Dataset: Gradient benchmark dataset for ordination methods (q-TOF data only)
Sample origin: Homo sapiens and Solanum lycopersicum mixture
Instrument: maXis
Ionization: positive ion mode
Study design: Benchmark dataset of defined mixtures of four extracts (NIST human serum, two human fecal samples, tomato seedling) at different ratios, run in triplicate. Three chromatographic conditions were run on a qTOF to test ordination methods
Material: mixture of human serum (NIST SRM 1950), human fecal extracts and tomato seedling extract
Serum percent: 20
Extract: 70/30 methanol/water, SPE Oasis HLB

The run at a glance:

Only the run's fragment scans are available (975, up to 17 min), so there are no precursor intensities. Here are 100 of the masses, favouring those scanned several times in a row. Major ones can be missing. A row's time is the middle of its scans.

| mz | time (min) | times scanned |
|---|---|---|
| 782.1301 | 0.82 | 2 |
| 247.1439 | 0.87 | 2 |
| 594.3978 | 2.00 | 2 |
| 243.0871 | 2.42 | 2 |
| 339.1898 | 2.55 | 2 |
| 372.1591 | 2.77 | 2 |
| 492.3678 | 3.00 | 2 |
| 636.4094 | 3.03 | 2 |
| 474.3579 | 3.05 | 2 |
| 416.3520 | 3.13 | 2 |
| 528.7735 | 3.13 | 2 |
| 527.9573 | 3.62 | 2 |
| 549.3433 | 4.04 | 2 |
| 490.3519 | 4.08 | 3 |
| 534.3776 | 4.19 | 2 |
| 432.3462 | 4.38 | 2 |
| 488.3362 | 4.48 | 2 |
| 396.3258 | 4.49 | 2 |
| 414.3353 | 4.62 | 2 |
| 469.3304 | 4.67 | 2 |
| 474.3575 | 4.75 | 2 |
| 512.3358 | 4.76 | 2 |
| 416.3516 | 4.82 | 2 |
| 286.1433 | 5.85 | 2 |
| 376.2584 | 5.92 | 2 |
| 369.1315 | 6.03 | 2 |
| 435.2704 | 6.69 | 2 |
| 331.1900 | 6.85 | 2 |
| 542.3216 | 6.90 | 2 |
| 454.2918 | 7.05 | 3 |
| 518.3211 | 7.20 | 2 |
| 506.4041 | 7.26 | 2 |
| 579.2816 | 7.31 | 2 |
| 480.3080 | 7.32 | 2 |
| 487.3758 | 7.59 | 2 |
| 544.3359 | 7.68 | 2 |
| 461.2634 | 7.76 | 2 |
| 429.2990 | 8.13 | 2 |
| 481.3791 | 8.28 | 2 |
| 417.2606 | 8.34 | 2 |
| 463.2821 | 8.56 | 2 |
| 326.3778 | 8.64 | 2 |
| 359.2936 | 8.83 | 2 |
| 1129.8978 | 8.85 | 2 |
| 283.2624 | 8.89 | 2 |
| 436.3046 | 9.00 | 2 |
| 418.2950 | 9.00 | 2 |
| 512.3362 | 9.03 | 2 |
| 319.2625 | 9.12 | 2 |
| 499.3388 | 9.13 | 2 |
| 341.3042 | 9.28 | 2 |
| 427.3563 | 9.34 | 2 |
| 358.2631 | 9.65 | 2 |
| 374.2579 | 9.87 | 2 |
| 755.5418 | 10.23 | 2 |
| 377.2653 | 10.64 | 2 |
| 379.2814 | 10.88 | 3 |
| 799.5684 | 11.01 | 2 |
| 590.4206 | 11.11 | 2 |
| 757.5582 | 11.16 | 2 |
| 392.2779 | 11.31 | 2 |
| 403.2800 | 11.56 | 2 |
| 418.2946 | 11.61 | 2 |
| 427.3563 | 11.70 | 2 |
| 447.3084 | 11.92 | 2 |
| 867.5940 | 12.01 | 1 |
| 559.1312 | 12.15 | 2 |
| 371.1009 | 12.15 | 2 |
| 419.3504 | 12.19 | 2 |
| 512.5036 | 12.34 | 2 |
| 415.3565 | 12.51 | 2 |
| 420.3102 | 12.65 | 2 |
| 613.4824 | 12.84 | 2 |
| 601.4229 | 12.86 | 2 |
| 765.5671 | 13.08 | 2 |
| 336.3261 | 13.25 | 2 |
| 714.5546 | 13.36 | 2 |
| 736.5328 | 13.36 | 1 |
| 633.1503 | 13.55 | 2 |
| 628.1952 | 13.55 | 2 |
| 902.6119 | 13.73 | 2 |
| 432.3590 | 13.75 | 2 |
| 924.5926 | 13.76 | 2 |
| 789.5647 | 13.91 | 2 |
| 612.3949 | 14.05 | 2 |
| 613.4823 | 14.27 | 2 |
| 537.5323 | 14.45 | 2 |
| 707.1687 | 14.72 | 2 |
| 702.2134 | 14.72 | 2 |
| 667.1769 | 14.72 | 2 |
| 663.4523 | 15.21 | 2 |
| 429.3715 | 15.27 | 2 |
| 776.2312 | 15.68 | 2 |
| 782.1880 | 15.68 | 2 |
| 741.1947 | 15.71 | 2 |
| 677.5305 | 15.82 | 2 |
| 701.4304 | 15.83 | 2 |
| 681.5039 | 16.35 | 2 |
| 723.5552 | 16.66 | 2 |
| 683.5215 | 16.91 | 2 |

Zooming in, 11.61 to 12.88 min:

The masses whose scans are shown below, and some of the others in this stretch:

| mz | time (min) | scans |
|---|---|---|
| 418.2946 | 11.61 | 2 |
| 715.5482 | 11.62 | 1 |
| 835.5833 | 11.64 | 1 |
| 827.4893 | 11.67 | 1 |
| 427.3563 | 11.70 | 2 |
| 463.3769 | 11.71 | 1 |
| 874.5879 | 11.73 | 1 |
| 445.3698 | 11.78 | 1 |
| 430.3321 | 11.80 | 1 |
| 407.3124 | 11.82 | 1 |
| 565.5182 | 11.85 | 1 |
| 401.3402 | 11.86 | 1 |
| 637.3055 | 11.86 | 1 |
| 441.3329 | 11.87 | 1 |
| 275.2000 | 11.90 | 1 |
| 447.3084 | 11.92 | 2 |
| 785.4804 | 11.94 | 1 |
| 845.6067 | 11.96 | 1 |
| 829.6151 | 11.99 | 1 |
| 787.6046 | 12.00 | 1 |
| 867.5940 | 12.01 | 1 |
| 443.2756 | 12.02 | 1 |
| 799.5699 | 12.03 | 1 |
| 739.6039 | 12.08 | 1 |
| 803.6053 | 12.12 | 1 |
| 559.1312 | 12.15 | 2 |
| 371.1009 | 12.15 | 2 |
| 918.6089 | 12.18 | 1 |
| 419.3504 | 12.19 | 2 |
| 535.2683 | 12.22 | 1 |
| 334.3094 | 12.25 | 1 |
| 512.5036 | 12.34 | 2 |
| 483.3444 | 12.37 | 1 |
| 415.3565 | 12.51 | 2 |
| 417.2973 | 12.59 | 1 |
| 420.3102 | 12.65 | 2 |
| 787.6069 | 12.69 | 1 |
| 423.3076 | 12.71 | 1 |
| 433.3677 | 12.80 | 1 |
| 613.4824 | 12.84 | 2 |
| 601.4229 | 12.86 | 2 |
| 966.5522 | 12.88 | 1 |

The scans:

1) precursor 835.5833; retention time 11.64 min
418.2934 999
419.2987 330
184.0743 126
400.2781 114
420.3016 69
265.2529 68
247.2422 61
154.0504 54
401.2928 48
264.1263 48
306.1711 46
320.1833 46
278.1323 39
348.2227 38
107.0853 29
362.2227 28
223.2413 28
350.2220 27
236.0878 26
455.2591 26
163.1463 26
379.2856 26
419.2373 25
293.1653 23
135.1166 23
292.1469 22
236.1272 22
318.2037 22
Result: Likely formula C25H39NO4 ([2M+H]+, ion C50H79N2O8+). This ion alone may not settle the call. Estimated probability 0.73.
Peak formulas, by exact mass: 154.0504 C7H8NO3+ | 247.2422 C18H31+ | 265.2529 C18H33O+ | 320.1833 C18H26NO4+ | 401.2928 C28H37N2+ | 418.2934 C25H40NO4+

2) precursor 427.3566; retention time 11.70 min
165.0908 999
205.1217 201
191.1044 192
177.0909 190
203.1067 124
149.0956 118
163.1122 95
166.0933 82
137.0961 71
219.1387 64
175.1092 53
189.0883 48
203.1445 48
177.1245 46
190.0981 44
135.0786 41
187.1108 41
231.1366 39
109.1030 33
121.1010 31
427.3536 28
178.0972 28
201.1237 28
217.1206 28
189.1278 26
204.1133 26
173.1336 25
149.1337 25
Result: The ion is C29H47O2+. Estimated probability 0.94.
Candidates for C29H46O2 [M+H]+, with the chance of each: CC(C)=CCCC(C)=CCCC(C)CCCC1(C)CCc2c(C)c(O)c(C)c(C)c2O1: 0.46 | something else: 0.54
Peak formulas, by exact mass: 137.0961 C9H13O+ | 149.0956 C10H13O+ | 163.1122 C11H15O+ | 165.0908 C10H13O2+ | 177.0909 C11H13O2+ | 187.1108 C13H15O+ | 203.1067 C13H15O2+ | 205.1217 C13H17O2+ | 219.1387 C14H19O2+ | 427.3536 precursor

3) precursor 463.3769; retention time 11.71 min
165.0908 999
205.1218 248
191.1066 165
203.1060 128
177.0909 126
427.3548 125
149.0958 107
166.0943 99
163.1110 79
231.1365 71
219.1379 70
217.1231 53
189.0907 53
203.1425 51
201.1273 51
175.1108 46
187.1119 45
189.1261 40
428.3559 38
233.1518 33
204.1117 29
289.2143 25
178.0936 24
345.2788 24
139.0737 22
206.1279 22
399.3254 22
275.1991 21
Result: Likely formula C29H50O4 ([M+H]+, ion C29H51O4+). Estimated probability 0.98.
Candidates for C29H50O4 [M+H]+, with the chance of each: Cc1c(C)c2c(c(C)c1O)CCC(C)(CCCC(C)CCCC(C)(O)CCCC(C)(C)O)O2: 0.22 | Cc1c(C)c2c(c(C)c1O)CCC(C)(CCCC(C)CC(O)CC(C)CCCC(C)(C)O)O2: 0.05 | CC1=C(C)C(=O)C(CCC(C)(O)CCCC(C)CCCC(C)CCCC(C)CO)=C(C)C1=O: 0.04 | something else: 0.69
Peak formulas, by exact mass: 149.0958 C10H13O+ | 163.1110 C11H15O+ | 165.0908 C10H13O2+ | 175.1108 C12H15O+ | 177.0909 C11H13O2+ | 187.1119 C13H15O+ | 189.0907 C12H13O2+ | 189.1261 C13H17O+ | 191.1066 C12H15O2+ | 201.1273 C14H17O+ | 203.1060 C13H15O2+ | 203.1425 C14H19O+ | 205.1218 C13H17O2+ | 219.1379 C14H19O2+ | 231.1365 C15H19O2+ | 427.3548 C29H47O2+ loss of 2 H2O

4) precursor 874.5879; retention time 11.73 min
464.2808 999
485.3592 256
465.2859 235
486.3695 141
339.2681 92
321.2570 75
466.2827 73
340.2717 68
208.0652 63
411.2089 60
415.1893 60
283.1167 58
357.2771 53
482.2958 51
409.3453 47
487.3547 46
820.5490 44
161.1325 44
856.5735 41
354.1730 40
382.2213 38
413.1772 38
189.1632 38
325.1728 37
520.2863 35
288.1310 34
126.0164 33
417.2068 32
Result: Likely formula C50H83NO9S ([M+H]+, ion C50H84NO9S+). Estimated probability 0.86.
Candidates for C50H83NO9S [M+H]+, with the chance of each: CC(CCC(=O)OC1CCC2(C)C(CCC3C2CC(O)C2(C)C(C(C)CCC(=O)NCCS(=O)(=O)O)CCC32)C1)C1CCC2C3C(O)CC4CC(O)CCC4(C)C3CCC12C: 0.18 | CC(CCC(=O)OC1CCC2(C)C(C1)CC(O)C1C2CCC2(C)C(C(C)CCC(=O)NCCS(=O)(=O)O)CCC12)C1CCC2C3C(O)CC4CC(O)CCC4(C)C3CCC12C: 0.10 | CC(CCC(=O)OC1CC2CC(O)CCC2(C)C2CCC3(C)C(C(C)CCC(=O)NCCS(=O)(=O)O)CCC3C12)C1CCC2C3C(O)CC4CC(O)CCC4(C)C3CCC12C: 0.04 | something else: 0.68
Peak formulas, by exact mass: 161.1325 C12H17+ | 283.1167 C14H19O6+ | 321.2570 C24H33+ | 339.2681 C24H35O+ | 357.2771 C24H37O2+ | 409.3453 C29H45O+ | 411.2089 C32H27+ | 415.1893 C27H27O4+ | 485.3592 C31H49O4+ | 487.3547 C34H47O2+ | 856.5735 C50H82NO8S+ loss of H2O

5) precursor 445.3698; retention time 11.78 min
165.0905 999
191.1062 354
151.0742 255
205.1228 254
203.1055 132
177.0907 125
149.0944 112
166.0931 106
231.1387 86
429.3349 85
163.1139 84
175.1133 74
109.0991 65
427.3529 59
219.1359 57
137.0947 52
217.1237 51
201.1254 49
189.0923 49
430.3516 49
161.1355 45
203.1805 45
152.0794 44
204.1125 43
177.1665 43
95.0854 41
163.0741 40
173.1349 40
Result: The ion is C29H49O3+. Estimated probability 0.93. Likely class: Prenol lipids. This scan alone may not settle the call.
Peak formulas, by exact mass: 95.0854 C7H11+ | 151.0742 C9H11O2+ | 163.0741 C10H11O2+ | 165.0905 C10H13O2+ | 177.0907 C11H13O2+ | 191.1062 C12H15O2+ | 203.1055 C13H15O2+ | 205.1228 C13H17O2+ | 231.1387 C15H19O2+ | 429.3349 C28H45O3+ loss of CH4

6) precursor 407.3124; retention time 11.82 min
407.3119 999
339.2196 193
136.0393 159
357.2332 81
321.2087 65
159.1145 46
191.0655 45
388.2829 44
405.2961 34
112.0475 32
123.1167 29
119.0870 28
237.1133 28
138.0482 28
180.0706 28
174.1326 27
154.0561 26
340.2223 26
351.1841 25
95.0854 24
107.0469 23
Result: The ion is C23H44NaO4+. This ion alone may not settle the call.

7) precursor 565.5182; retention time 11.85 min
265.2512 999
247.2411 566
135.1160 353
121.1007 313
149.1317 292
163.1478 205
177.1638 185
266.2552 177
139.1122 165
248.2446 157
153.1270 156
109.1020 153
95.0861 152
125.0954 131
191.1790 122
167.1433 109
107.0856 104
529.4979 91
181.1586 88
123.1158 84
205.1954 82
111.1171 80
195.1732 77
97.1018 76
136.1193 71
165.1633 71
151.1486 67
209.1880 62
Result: The ion is C36H69O4+. Estimated probability 1.00. Likely class: Fatty Acyls.
Peak formulas, by exact mass: 95.0861 C7H11+ | 97.1018 C7H13+ | 107.0856 C8H11+ | 111.1171 C8H15+ | 121.1007 C9H13+ | 123.1158 C9H15+ | 125.0954 C8H13O+ | 135.1160 C10H15+ | 139.1122 C9H15O+ | 149.1317 C11H17+ | 151.1486 C11H19+ | 153.1270 C10H17O+ | 163.1478 C12H19+ | 165.1633 C12H21+ | 167.1433 C11H19O+ | 177.1638 C13H21+ | 181.1586 C12H21O+ | 191.1790 C14H23+ | 195.1732 C13H23O+ | 205.1954 C15H25+ | 247.2411 C18H31+ | 265.2512 C18H33O+ | 529.4979 C36H65O2+ loss of 2 H2O

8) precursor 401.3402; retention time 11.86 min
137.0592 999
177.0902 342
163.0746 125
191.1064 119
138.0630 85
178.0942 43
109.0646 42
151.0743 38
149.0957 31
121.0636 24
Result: The ion is C27H45O2+. Estimated probability 0.99. Likely class: Prenol lipids.
Peak formulas, by exact mass: 109.0646 C7H9O+ | 137.0592 C8H9O2+ | 163.0746 C10H11O2+ | 177.0902 C11H13O2+ | 191.1064 C12H15O2+

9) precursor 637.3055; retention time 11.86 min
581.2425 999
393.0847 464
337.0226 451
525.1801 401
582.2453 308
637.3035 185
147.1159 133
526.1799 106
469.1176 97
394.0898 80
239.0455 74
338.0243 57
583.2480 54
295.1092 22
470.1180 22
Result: Tentative composition C33H51O8P2+. Estimated probability 0.58.
Candidates for C33H50O8P2 [M+H]+, with the chance of each: CC(C)(C)c1ccc(OP2(=O)OCC3(CO2)COP(=O)(Oc2ccc(C(C)(C)C)cc2C(C)(C)C)OC3)c(C(C)(C)C)c1: 0.47 | something else: 0.53
Peak formulas, by exact mass: 147.1159 C11H15+ | 239.0455 C11H12O4P+ | 337.0226 C11H15O8P2+ | 393.0847 C15H23O8P2+ | 469.1176 C21H27O8P2+ | 525.1801 C25H35O8P2+ | 581.2425 C29H43O8P2+ loss of C4H8 | 637.3035 precursor

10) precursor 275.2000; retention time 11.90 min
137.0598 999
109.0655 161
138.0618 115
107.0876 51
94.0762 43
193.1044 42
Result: Ranked ion formulas (unconfirmed): C18H27O2+ 0.50. Under C18H27O2+: peaks explained: 137.0598 C8H9O2+, 109.0655 C7H9O+.

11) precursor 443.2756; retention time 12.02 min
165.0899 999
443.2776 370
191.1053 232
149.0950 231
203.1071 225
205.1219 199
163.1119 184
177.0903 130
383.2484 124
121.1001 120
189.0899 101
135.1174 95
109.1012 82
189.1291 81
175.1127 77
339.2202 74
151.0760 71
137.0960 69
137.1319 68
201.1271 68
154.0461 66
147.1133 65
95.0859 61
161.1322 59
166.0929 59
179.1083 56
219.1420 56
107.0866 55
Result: Tentative composition C25H40NaO5+. This scan alone may not settle the call. Estimated probability 0.69.
Peak formulas, by exact mass: 95.0859 C7H11+ | 109.1012 C8H13+ | 121.1001 C9H13+ | 135.1174 C10H15+ | 137.0960 C9H13O+ | 137.1319 C10H17+ | 149.0950 C10H13O+ | 161.1322 C12H17+ | 163.1119 C11H15O+ | 165.0899 C10H13O2+ | 177.0903 C11H13O2+ | 189.0899 C12H13O2+ | 191.1053 C12H15O2+ | 201.1271 C14H17O+ | 203.1071 C13H15O2+ | 205.1219 C13H17O2+ | 443.2776 precursor

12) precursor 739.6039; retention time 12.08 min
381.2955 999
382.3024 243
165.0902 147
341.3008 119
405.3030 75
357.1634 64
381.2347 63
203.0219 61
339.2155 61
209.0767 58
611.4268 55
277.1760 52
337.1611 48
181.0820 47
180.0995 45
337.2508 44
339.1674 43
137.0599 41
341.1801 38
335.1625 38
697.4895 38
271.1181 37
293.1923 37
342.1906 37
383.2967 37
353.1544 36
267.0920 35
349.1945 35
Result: Tentative composition C42H84NaO8+. This scan alone may not settle the call. Estimated probability 0.86.
Peak formulas, by exact mass: 137.0599 C8H9O2+ | 165.0902 C10H13O2+ | 181.0820 C8H14NaO3+ | 339.2155 C19H31O5+ | 381.2955 C21H42NaO4+

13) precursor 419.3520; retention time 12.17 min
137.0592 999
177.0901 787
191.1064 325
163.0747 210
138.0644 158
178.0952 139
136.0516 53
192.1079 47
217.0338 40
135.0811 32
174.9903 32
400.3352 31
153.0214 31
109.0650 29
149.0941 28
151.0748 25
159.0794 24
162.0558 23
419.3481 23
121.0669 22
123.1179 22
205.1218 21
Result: Tentatively Cc1cc(O)cc2c1OC(C)(CCCC(C)CCCC(C)CCCC(C)CO)CC2 or a related isomer (C27H46O3, [M+H]+). Estimated probability 0.52.
Candidates for C27H46O3 [M+H]+, with the chance of each: Cc1cc(O)cc2c1OC(C)(CCCC(C)CCCC(C)CCCC(C)CO)CC2: 0.49 | something else: 0.51
Peak formulas, by exact mass: 137.0592 C8H9O2+ | 163.0747 C10H11O2+ | 177.0901 C11H13O2+ | 191.1064 C12H15O2+ | 419.3481 precursor

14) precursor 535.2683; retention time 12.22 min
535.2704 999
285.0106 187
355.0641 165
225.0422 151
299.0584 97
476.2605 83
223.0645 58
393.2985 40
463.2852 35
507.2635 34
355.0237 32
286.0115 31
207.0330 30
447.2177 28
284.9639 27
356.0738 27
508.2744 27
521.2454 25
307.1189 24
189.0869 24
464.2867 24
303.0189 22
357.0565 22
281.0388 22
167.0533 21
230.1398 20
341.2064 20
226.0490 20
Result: Likely siloxane background ion. Estimated probability 0.95.

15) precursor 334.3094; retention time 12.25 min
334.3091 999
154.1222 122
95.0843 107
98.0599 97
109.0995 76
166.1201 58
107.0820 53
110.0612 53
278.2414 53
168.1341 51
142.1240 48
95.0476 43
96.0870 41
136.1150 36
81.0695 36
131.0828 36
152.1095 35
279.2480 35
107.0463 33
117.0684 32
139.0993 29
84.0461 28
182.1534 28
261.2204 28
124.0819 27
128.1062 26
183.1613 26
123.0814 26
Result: Tentative composition C22H40NO+.

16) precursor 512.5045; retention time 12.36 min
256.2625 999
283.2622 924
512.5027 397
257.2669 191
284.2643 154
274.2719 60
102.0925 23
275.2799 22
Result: The ion is C32H66NO3+. Estimated probability 0.99.
Peak formulas, by exact mass: 256.2625 C16H34NO+ | 274.2719 C16H36NO2+ | 283.2622 C18H35O2+ | 512.5027 precursor

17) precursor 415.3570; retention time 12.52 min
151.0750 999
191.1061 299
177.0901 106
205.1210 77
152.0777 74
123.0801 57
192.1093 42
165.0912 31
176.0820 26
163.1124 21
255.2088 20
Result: Tentative composition C28H47O2+. Estimated probability 0.87.
Peak formulas, by exact mass: 123.0801 C8H11O+ | 151.0750 C9H11O2+ | 177.0901 C11H13O2+ | 191.1061 C12H15O2+ | 205.1210 C13H17O2+

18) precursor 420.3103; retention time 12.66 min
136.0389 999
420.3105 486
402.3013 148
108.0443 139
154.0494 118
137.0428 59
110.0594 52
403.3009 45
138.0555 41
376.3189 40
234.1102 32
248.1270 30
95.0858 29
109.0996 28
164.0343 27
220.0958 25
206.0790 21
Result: The ion is C25H42NO4+. Estimated probability 1.00. Likely class: Benzene and substituted derivatives.
Peak formulas, by exact mass: 108.0443 C6H6NO+ | 110.0594 C6H8NO+ | 136.0389 C7H6NO2+ | 138.0555 C7H8NO2+ | 154.0494 C7H8NO3+ | 402.3013 C25H40NO3+ loss of H2O | 420.3105 precursor

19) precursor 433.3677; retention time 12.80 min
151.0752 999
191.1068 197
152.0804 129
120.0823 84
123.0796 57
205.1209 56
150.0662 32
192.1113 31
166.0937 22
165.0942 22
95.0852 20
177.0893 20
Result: Likely formula C28H48O3 ([M+H]+, ion C28H49O3+). Estimated probability 0.96.
Peak formulas, by exact mass: 123.0796 C8H11O+ | 151.0752 C9H11O2+ | 191.1068 C12H15O2+ | 205.1209 C13H17O2+

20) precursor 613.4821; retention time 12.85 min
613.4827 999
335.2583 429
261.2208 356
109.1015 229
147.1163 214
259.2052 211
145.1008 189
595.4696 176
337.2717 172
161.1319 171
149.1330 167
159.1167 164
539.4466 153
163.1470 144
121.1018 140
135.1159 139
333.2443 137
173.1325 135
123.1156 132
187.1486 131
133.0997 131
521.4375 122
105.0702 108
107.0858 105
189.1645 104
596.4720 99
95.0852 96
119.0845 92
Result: The ion is C39H65O5+. Estimated probability 0.99.
Peak formulas, by exact mass: 95.0852 C7H11+ | 105.0702 C8H9+ | 107.0858 C8H11+ | 109.1015 C8H13+ | 119.0845 C9H11+ | 121.1018 C9H13+ | 123.1156 C9H15+ | 135.1159 C10H15+ | 145.1008 C11H13+ | 147.1163 C11H15+ | 149.1330 C11H17+ | 159.1167 C12H15+ | 161.1319 C12H17+ | 163.1470 C12H19+ | 173.1325 C13H17+ | 187.1486 C14H19+ | 189.1645 C14H21+ | 259.2052 C18H27O+ | 261.2208 C18H29O+ | 335.2583 C21H35O3+ | 337.2717 C21H37O3+ | 539.4466 C36H59O3+ loss of C3H6O2 | 595.4696 C39H63O4+ loss of H2O | 613.4827 precursor

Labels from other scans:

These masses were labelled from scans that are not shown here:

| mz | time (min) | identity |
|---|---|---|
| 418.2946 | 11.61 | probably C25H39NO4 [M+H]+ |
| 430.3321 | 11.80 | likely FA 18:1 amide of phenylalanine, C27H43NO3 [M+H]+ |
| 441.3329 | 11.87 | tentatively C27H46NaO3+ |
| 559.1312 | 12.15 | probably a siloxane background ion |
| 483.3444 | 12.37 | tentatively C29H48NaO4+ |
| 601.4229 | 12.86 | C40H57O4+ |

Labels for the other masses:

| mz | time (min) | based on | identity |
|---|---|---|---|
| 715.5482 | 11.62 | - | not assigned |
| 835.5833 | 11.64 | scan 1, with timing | probably [2M+H]+ of the molecule that gives 418.2946 (C25H39NO4) |
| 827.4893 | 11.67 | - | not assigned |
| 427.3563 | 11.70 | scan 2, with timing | probably [M+H-2H2O]+ of the molecule that gives 463.3769 (C29H50O4) |
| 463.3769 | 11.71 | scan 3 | probably C29H50O4 [M+H]+ |
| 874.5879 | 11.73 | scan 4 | probably C50H83NO9S [M+H]+ |
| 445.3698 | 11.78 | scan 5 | probably C29H49O3+ |
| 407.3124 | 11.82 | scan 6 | probably C23H44NaO4+ |
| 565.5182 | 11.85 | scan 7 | C36H69O4+ |
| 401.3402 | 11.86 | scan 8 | C27H45O2+ |
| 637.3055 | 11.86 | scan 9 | tentatively C33H51O8P2+ |
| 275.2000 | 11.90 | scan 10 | not assigned |
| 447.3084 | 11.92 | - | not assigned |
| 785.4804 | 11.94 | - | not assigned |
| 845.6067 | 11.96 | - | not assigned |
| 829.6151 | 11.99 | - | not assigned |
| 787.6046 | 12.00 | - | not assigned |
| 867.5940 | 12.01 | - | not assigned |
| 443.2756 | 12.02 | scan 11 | tentatively C25H40NaO5+ |
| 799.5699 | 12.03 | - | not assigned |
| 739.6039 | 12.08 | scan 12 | tentatively C42H84NaO8+ |
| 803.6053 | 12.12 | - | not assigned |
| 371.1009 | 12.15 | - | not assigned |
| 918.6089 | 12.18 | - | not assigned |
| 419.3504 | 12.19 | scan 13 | tentatively Cc1cc(O)cc2c1OC(C)(CCCC(C)CCCC(C)CCCC(C)CO)CC2 or an isomer, C27H46O3 [M+H]+ |
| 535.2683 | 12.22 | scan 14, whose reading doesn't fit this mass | not assigned |
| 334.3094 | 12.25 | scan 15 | tentatively C22H40NO+ |
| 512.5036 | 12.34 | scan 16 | C32H66NO3+ |
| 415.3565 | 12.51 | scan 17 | tentatively C28H47O2+ |
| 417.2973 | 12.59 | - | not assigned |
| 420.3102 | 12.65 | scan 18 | C25H42NO4+ |
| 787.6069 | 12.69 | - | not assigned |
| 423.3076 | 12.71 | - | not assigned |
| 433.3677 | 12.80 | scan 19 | probably C28H48O3 [M+H]+ |
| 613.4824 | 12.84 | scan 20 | C39H65O5+ |
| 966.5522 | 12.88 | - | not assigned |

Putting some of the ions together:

- At 11.61 min, 2 masses probably come from one molecule, C25H39NO4: 418.2946 [M+H]+ and 835.5833 [2M+H]+.
- At 11.71 min, 2 masses probably come from one molecule, C29H50O4: 463.3769 [M+H]+ and 427.3563 [M+H-2H2O]+.